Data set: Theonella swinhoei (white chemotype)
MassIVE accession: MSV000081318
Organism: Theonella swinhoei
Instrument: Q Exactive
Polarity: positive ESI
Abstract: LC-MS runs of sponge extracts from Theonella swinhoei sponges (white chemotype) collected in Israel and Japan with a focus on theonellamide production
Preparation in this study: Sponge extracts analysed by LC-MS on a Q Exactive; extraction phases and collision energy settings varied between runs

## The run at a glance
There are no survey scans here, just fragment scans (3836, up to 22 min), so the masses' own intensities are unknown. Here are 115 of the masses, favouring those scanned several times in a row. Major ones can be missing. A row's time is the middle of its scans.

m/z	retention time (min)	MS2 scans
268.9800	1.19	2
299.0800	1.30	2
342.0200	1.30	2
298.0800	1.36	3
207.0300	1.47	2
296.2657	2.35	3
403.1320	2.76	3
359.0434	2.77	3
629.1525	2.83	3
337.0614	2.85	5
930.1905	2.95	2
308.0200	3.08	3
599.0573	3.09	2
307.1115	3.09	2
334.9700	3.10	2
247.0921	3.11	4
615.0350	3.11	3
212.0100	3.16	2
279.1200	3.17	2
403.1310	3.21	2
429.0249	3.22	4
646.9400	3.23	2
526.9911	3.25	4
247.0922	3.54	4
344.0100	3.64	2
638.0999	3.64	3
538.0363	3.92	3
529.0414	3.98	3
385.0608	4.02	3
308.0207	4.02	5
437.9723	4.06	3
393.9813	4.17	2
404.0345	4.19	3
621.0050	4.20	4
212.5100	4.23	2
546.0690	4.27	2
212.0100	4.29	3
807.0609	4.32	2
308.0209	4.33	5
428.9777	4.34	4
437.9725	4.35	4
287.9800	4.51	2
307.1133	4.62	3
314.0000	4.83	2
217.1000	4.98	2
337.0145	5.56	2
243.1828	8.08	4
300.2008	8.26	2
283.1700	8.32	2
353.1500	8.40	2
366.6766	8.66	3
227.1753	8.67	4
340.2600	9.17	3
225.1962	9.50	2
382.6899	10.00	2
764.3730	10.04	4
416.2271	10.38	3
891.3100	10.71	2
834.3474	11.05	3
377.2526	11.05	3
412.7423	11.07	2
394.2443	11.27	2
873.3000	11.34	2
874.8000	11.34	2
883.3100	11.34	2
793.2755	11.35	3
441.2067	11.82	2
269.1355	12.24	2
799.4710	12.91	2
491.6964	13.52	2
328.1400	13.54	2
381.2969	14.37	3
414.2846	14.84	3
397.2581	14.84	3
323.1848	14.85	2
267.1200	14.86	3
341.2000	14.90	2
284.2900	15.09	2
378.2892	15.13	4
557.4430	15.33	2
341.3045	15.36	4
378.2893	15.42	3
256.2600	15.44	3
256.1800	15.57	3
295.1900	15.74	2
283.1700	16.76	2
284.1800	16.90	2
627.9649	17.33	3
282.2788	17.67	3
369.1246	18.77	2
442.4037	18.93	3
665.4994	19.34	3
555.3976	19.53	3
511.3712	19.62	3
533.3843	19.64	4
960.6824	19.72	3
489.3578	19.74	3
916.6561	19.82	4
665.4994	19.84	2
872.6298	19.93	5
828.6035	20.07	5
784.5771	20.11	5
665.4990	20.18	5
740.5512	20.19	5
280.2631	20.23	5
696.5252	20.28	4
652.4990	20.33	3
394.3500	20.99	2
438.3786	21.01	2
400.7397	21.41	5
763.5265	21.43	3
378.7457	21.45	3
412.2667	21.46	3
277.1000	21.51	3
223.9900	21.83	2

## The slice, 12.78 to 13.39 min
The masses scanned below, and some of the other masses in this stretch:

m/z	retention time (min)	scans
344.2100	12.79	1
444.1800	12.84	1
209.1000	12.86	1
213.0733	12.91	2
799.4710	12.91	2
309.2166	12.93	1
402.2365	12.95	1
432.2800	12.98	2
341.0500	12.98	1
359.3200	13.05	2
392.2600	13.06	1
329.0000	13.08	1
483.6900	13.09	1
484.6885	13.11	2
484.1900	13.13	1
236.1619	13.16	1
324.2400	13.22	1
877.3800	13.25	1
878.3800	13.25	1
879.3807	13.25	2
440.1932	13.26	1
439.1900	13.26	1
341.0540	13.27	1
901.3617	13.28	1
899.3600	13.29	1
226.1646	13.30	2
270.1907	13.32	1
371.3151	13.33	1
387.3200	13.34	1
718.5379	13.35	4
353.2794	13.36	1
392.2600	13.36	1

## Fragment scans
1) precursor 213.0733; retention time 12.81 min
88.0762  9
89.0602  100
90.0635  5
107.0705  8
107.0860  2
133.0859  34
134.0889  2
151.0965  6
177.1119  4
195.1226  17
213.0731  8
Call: Likely formula C8H14O5 ([M+Na]+, ion C8H14NaO5+). This ion alone may not settle the call.
Annotated peaks: 89.0602 C4H9O2+ | 107.0705 C4H11O3+ | 133.0859 C6H13O3+ | 213.0731 C8H14NaO5+ precursor

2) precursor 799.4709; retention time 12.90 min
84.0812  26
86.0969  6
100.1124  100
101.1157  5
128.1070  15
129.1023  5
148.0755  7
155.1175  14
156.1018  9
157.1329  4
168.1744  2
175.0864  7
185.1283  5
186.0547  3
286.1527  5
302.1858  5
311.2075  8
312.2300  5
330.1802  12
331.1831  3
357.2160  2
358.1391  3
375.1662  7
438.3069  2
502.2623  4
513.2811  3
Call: Likely formula C40H62N8O9 ([M+H]+, ion C40H63N8O9+). Likely class: Carboxylic acids and derivatives.
Possible structures for C40H62N8O9 [M+H]+ (probability): CCC(C)C(NC(=O)NC1CCCCNC(=O)C(Cc2c[nH]c3ccc(O)cc23)NC(=O)C(CC(C)C)N(C)C(=O)C(CC(C)C)NC(=O)C(C)NC1=O)C(=O)O (in silico) (8%) | CC(C)CC(NC(=O)NC1CCCCNC(=O)C(Cc2c[nH]c3ccc(O)cc23)NC(=O)C(CC(C)C)N(C)C(=O)C(CC(C)C)NC(=O)C(C)NC1=O)C(=O)O (in silico) (3%) | other (89%)
Annotated peaks: 84.0812 C5H10N+ | 86.0969 C5H12N+ | 100.1124 C6H14N+ | 128.1070 C7H14NO+ | 129.1023 C6H13N2O+ | 148.0755 C9H10NO+ | 155.1175 C8H15N2O+ | 156.1018 C8H14NO2+ | 175.0864 C10H11N2O+ | 185.1283 C9H17N2O2+ | 286.1527 C11H20N5O4+ | 311.2075 C14H31O7+ | 312.2300 C16H30N3O3+ | 375.1662 C17H27O9+

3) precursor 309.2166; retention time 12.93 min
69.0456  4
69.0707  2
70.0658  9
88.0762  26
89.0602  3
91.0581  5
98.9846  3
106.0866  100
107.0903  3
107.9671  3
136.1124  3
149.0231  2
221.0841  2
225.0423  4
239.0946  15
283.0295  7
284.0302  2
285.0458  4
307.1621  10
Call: Likely formula C17H28N2O3 ([M+H]+, ion C17H29N2O3+).
Annotated peaks: 70.0658 C4H8N+ | 88.0762 C4H10NO+ | 106.0866 C4H12NO2+

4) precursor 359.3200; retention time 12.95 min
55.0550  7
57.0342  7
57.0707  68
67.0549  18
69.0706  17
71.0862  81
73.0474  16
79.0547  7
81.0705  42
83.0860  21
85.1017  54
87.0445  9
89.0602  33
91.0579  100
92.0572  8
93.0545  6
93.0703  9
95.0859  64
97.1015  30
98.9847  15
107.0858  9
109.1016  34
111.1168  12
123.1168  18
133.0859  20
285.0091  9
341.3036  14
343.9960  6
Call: By mass alone: 123.1168 C9H15+, 111.1168 C8H15+, 109.1016 C8H13+, 107.0858 C8H11+, 97.1015 C7H13+, 95.0859 C7H11+, 93.0703 C7H9+, 93.0545 C3H9O3+, 89.0602 C4H9O2+, 87.0445 C4H7O2+, 85.1017 C6H13+, 83.0860 C6H11+, 81.0705 C6H9+, 79.0547 C6H7+, 71.0862 C5H11+, 69.0706 C5H9+, 67.0549 C5H7+, 57.0342 C3H5O+.

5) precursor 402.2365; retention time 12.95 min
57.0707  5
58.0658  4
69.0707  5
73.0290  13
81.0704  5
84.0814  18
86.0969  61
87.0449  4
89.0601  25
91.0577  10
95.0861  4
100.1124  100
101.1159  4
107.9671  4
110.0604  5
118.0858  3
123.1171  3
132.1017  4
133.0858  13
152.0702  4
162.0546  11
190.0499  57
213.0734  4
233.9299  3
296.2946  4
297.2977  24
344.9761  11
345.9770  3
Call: By mass alone: 110.0604 C6H8NO+, 100.1124 C6H14N+, 89.0601 C4H9O2+, 86.0969 C5H12N+, 84.0814 C5H10N+, 73.0290 C3H5O2+.

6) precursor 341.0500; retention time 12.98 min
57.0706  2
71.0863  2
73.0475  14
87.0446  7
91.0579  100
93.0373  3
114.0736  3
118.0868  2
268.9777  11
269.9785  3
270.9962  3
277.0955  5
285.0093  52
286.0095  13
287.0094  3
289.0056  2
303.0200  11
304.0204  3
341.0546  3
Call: Likely metal adduct ion.

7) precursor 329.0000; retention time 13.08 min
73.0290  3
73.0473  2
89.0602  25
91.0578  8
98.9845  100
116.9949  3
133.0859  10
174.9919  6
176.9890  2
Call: By mass alone: 89.0602 C4H9O2+.

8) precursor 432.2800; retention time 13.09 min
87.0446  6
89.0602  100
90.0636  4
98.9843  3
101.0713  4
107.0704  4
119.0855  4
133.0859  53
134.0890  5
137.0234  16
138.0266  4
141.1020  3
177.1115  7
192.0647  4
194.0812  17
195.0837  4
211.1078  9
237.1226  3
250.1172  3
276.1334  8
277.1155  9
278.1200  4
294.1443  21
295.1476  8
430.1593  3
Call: Best ion formula, uncertain: C18H42NO10+.
Annotated peaks: 87.0446 C4H7O2+ | 89.0602 C4H9O2+ | 133.0859 C6H13O3+ | 137.0234 C7H5O3+ | 194.0812 C10H12NO3+

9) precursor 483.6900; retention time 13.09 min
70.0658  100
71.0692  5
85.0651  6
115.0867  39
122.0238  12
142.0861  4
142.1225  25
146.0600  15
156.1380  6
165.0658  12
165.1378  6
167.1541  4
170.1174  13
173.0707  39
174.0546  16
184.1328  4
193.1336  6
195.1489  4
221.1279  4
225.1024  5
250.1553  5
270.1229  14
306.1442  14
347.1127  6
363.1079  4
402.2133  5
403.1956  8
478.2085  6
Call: By mass alone: 115.0867 C5H11N2O+, 85.0651 C5H9O+, 70.0658 C4H8N+.

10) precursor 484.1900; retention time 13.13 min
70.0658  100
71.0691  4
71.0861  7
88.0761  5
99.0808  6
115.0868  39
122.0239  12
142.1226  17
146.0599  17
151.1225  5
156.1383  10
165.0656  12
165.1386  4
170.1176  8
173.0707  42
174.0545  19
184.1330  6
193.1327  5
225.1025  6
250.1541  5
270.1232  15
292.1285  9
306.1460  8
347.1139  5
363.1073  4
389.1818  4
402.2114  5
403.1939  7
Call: By mass alone: 115.0868 C5H11N2O+, 99.0808 C6H11O+, 88.0761 C4H10NO+, 71.0861 C5H11+, 70.0658 C4H8N+.

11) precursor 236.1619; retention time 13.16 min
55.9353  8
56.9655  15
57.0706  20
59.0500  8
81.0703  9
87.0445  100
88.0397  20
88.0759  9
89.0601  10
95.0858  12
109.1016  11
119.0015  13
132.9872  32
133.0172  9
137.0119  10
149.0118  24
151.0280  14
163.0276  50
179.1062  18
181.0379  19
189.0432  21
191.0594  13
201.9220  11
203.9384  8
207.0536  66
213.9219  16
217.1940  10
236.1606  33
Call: By mass alone: 109.1016 C8H13+, 95.0858 C7H11+, 89.0601 C4H9O2+, 88.0759 C4H10NO+, 88.0397 C3H6NO2+, 87.0445 C4H7O2+, 81.0703 C6H9+.

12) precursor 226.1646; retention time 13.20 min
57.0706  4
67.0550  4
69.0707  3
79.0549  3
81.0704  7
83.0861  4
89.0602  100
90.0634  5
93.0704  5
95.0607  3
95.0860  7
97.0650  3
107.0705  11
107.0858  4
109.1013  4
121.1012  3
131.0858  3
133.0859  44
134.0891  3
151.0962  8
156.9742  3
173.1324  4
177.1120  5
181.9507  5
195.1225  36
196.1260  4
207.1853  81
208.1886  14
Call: Likely formula C9H20O5 ([M+NH4]+, ion C9H24NO5+).
Possible structures for C9H20O5 [M+NH4]+ (probability): COCCOCCOCCOCCO (38%) | other (62%)
Annotated peaks: 67.0550 C5H7+ | 81.0704 C6H9+ | 89.0602 C4H9O2+ | 93.0704 C7H9+ | 95.0860 C7H11+ | 107.0705 C4H11O3+ | 107.0858 C8H11+ | 133.0859 C6H13O3+ | 151.0962 C6H15O4+ | 177.1120 C8H17O4+ | 195.1225 C8H19O5+

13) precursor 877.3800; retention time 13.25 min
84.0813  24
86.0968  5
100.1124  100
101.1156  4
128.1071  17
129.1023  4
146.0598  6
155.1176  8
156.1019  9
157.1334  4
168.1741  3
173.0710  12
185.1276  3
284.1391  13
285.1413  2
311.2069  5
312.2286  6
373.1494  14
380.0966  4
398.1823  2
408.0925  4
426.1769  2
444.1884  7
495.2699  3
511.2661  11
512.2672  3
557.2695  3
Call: Best ion formula, uncertain: C40H62BrN8O9+.
Possible structures for C40H61BrN8O9 [M+H]+ (probability): CC(C)CC(NC(=O)NC1CCCCNC(=O)C(Cc2c(Br)[nH]c3ccc(O)cc23)NC(=O)C(CC(C)C)N(C)C(=O)C(CC(C)C)NC(=O)C(C)NC1=O)C(=O)O (39%) | CCC(C)C(NC(=O)NC1CCCCNC(=O)C(Cc2c(Br)[nH]c3ccc(O)cc23)NC(=O)C(C(C)CC)N(C)C(=O)C(C(C)CC)NC(=O)C(C)NC1=O)C(=O)O (5%) | other (56%)
Annotated peaks: 84.0813 C5H10N+ | 86.0968 C5H12N+ | 100.1124 C6H14N+ | 128.1071 C7H14NO+ | 146.0598 C9H8NO+ | 155.1176 C8H15N2O+ | 156.1019 C8H14NO2+ | 157.1334 C8H17N2O+ | 173.0710 C10H9N2O+ | 284.1391 C14H16N6O+• | 311.2069 C14H31O7+ | 312.2286 C16H30N3O3+ | 380.0966 C13H14N7O7+

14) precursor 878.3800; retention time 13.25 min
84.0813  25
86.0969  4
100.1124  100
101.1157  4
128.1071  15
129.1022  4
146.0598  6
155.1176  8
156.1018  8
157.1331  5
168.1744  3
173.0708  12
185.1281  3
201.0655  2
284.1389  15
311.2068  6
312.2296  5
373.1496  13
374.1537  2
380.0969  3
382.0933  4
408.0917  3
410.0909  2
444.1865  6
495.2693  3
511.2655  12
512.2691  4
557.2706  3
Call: By mass alone: 128.1071 C7H14NO+, 100.1124 C6H14N+, 84.0813 C5H10N+.

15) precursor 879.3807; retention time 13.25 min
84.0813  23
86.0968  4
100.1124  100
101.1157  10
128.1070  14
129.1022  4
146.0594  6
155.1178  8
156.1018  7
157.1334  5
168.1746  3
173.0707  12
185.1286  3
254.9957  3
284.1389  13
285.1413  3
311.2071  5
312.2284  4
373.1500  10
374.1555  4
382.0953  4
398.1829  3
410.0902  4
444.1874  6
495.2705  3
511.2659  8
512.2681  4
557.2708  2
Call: By mass alone: 128.1070 C7H14NO+, 100.1124 C6H14N+, 84.0813 C5H10N+.

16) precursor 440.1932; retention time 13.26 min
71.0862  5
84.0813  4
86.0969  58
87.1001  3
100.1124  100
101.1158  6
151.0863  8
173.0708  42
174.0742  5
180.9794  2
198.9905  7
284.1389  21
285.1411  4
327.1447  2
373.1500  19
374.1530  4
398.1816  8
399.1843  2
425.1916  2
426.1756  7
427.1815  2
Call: By mass alone: 100.1124 C6H14N+, 86.0969 C5H12N+, 71.0862 C5H11+.

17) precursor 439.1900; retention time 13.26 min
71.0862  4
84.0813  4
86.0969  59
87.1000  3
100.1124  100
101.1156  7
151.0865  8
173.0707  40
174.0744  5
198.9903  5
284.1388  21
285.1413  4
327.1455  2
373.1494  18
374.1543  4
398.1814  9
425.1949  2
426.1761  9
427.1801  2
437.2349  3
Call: By mass alone: 100.1124 C6H14N+, 86.0969 C5H12N+.

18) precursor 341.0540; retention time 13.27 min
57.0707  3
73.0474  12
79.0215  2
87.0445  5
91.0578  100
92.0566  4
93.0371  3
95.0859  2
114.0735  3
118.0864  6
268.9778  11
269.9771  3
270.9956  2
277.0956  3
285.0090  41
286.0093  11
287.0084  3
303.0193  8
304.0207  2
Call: By mass alone: 118.0864 C5H12NO2+, 87.0445 C4H7O2+.

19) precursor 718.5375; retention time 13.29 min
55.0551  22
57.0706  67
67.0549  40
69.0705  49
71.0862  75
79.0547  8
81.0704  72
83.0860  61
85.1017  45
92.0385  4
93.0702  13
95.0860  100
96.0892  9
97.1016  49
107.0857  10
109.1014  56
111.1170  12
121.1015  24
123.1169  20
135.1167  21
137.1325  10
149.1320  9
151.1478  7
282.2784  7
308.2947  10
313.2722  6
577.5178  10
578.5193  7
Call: Composition C39H77NO8P+; not identified further.
Annotated peaks: 55.0551 C4H7+ | 57.0706 C4H9+ | 67.0549 C5H7+ | 69.0705 C5H9+ | 71.0862 C5H11+ | 79.0547 C6H7+ | 81.0704 C6H9+ | 83.0860 C6H11+ | 85.1017 C6H13+ | 93.0702 C7H9+ | 95.0860 C7H11+ | 97.1016 C7H13+ | 107.0857 C8H11+ | 109.1014 C8H13+ | 111.1170 C8H15+ | 121.1015 C9H13+ | 123.1169 C9H15+ | 135.1167 C10H15+ | 137.1325 C10H17+ | 151.1478 C11H19+

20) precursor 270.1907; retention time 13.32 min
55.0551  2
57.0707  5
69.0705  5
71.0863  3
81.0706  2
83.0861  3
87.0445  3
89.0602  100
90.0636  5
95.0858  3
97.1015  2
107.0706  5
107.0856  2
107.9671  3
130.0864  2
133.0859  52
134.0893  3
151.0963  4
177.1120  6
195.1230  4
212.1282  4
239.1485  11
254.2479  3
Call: [M+NH4]+ of C11H24O6; a weak lead is 2,5,8,11,14-Pentaoxahexadecan-16-ol, COCCOCCOCCOCCOCCO or something close to it.
Possible structures for C11H24O6 [M+NH4]+ (probability): 2,5,8,11,14-Pentaoxahexadecan-16-ol, COCCOCCOCCOCCOCCO (30%) | other (70%)
Annotated peaks: 57.0707 C4H9+ | 69.0705 C5H9+ | 89.0602 C4H9O2+ | 107.0706 C4H11O3+ | 133.0859 C6H13O3+ | 177.1120 C8H17O4+

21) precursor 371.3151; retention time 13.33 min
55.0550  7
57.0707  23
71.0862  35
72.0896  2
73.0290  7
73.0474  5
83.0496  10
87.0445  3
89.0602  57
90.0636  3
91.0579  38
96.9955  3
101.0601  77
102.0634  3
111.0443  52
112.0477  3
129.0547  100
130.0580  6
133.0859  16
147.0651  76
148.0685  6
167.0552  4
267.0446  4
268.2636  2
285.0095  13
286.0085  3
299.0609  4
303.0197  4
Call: Likely Di(2-ethylhexyl) adipate, CCCCC(CC)COC(=O)CCCCC(=O)OCC(CC)CCCC or a close isomer (C22H42O4, [M+H]+). Likely class: Fatty Acyls.
Possible structures for C22H42O4 [M+H]+ (probability): Di(2-ethylhexyl) adipate, CCCCC(CC)COC(=O)CCCCC(=O)OCC(CC)CCCC (42%) | other (58%)
Annotated peaks: 55.0550 C4H7+ | 57.0707 C4H9+ | 71.0862 C5H11+ | 73.0290 C3H5O2+ | 83.0496 C5H7O+ | 101.0601 C5H9O2+ | 111.0443 C6H7O2+ | 129.0547 C6H9O3+ | 147.0651 C6H11O4+

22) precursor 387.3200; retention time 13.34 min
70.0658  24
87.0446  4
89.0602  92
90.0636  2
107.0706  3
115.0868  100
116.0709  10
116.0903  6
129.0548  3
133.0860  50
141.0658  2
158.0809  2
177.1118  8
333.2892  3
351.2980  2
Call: Likely formula C21H42N2O4 ([M+H]+, ion C21H43N2O4+). Likely class: Carboxylic acids and derivatives.
Annotated peaks: 70.0658 C4H8N+ | 87.0446 C4H7O2+ | 115.0868 C5H11N2O+ | 116.0709 C5H10NO2+

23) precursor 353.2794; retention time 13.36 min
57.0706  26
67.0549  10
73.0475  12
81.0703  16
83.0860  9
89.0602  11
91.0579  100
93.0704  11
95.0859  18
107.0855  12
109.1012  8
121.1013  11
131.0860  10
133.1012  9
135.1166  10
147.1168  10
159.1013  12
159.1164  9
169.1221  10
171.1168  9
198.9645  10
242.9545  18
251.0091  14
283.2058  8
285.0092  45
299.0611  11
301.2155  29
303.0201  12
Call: By mass alone: 133.1012 C10H13+, 131.0860 C10H11+, 121.1013 C9H13+, 109.1012 C8H13+, 107.0855 C8H11+, 95.0859 C7H11+, 93.0704 C7H9+, 89.0602 C4H9O2+, 83.0860 C6H11+, 81.0703 C6H9+, 67.0549 C5H7+, 57.0706 C4H9+.

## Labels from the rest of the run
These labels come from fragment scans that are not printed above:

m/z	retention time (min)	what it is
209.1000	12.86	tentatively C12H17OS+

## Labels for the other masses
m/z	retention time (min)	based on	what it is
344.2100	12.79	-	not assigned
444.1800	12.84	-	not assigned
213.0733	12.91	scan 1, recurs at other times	probably C8H14O5 [M+Na]+ (perhaps background, or a peak's tail)
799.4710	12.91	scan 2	probably C40H62N8O9 [M+H]+
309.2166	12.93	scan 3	probably C17H28N2O3 [M+H]+
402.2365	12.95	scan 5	not assigned
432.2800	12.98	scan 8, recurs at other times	tentatively C18H42NO10+ (perhaps background, or a peak's tail)
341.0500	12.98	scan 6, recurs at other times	probably a metal adduct ion (perhaps background, or a peak's tail)
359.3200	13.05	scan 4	not assigned
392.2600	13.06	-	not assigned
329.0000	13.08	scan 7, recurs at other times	not assigned (perhaps background, or a peak's tail)
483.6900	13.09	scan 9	not assigned
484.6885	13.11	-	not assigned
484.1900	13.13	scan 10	not assigned
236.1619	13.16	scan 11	not assigned
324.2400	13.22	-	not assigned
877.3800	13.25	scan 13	tentatively C40H62BrN8O9+
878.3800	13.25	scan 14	not assigned
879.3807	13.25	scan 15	not assigned
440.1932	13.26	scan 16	not assigned
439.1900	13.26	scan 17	not assigned
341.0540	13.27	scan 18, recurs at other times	not assigned (perhaps background, or a peak's tail)
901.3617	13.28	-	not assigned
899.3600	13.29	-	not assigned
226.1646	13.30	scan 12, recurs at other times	probably C9H20O5 [M+NH4]+ (perhaps background, or a peak's tail)
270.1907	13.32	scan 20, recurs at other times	tentatively 2,5,8,11,14-Pentaoxahexadecan-16-ol or an isomer, C11H24O6 [M+NH4]+, usually a lab contaminant (perhaps background, or a peak's tail)
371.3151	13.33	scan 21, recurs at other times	likely Di(2-ethylhexyl) adipate or an isomer, C22H42O4 [M+H]+, usually a lab contaminant (perhaps background, or a peak's tail)
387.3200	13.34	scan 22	probably C21H42N2O4 [M+H]+
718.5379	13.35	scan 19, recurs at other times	C39H77NO8P+ (perhaps background, or a peak's tail)
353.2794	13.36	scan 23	not assigned
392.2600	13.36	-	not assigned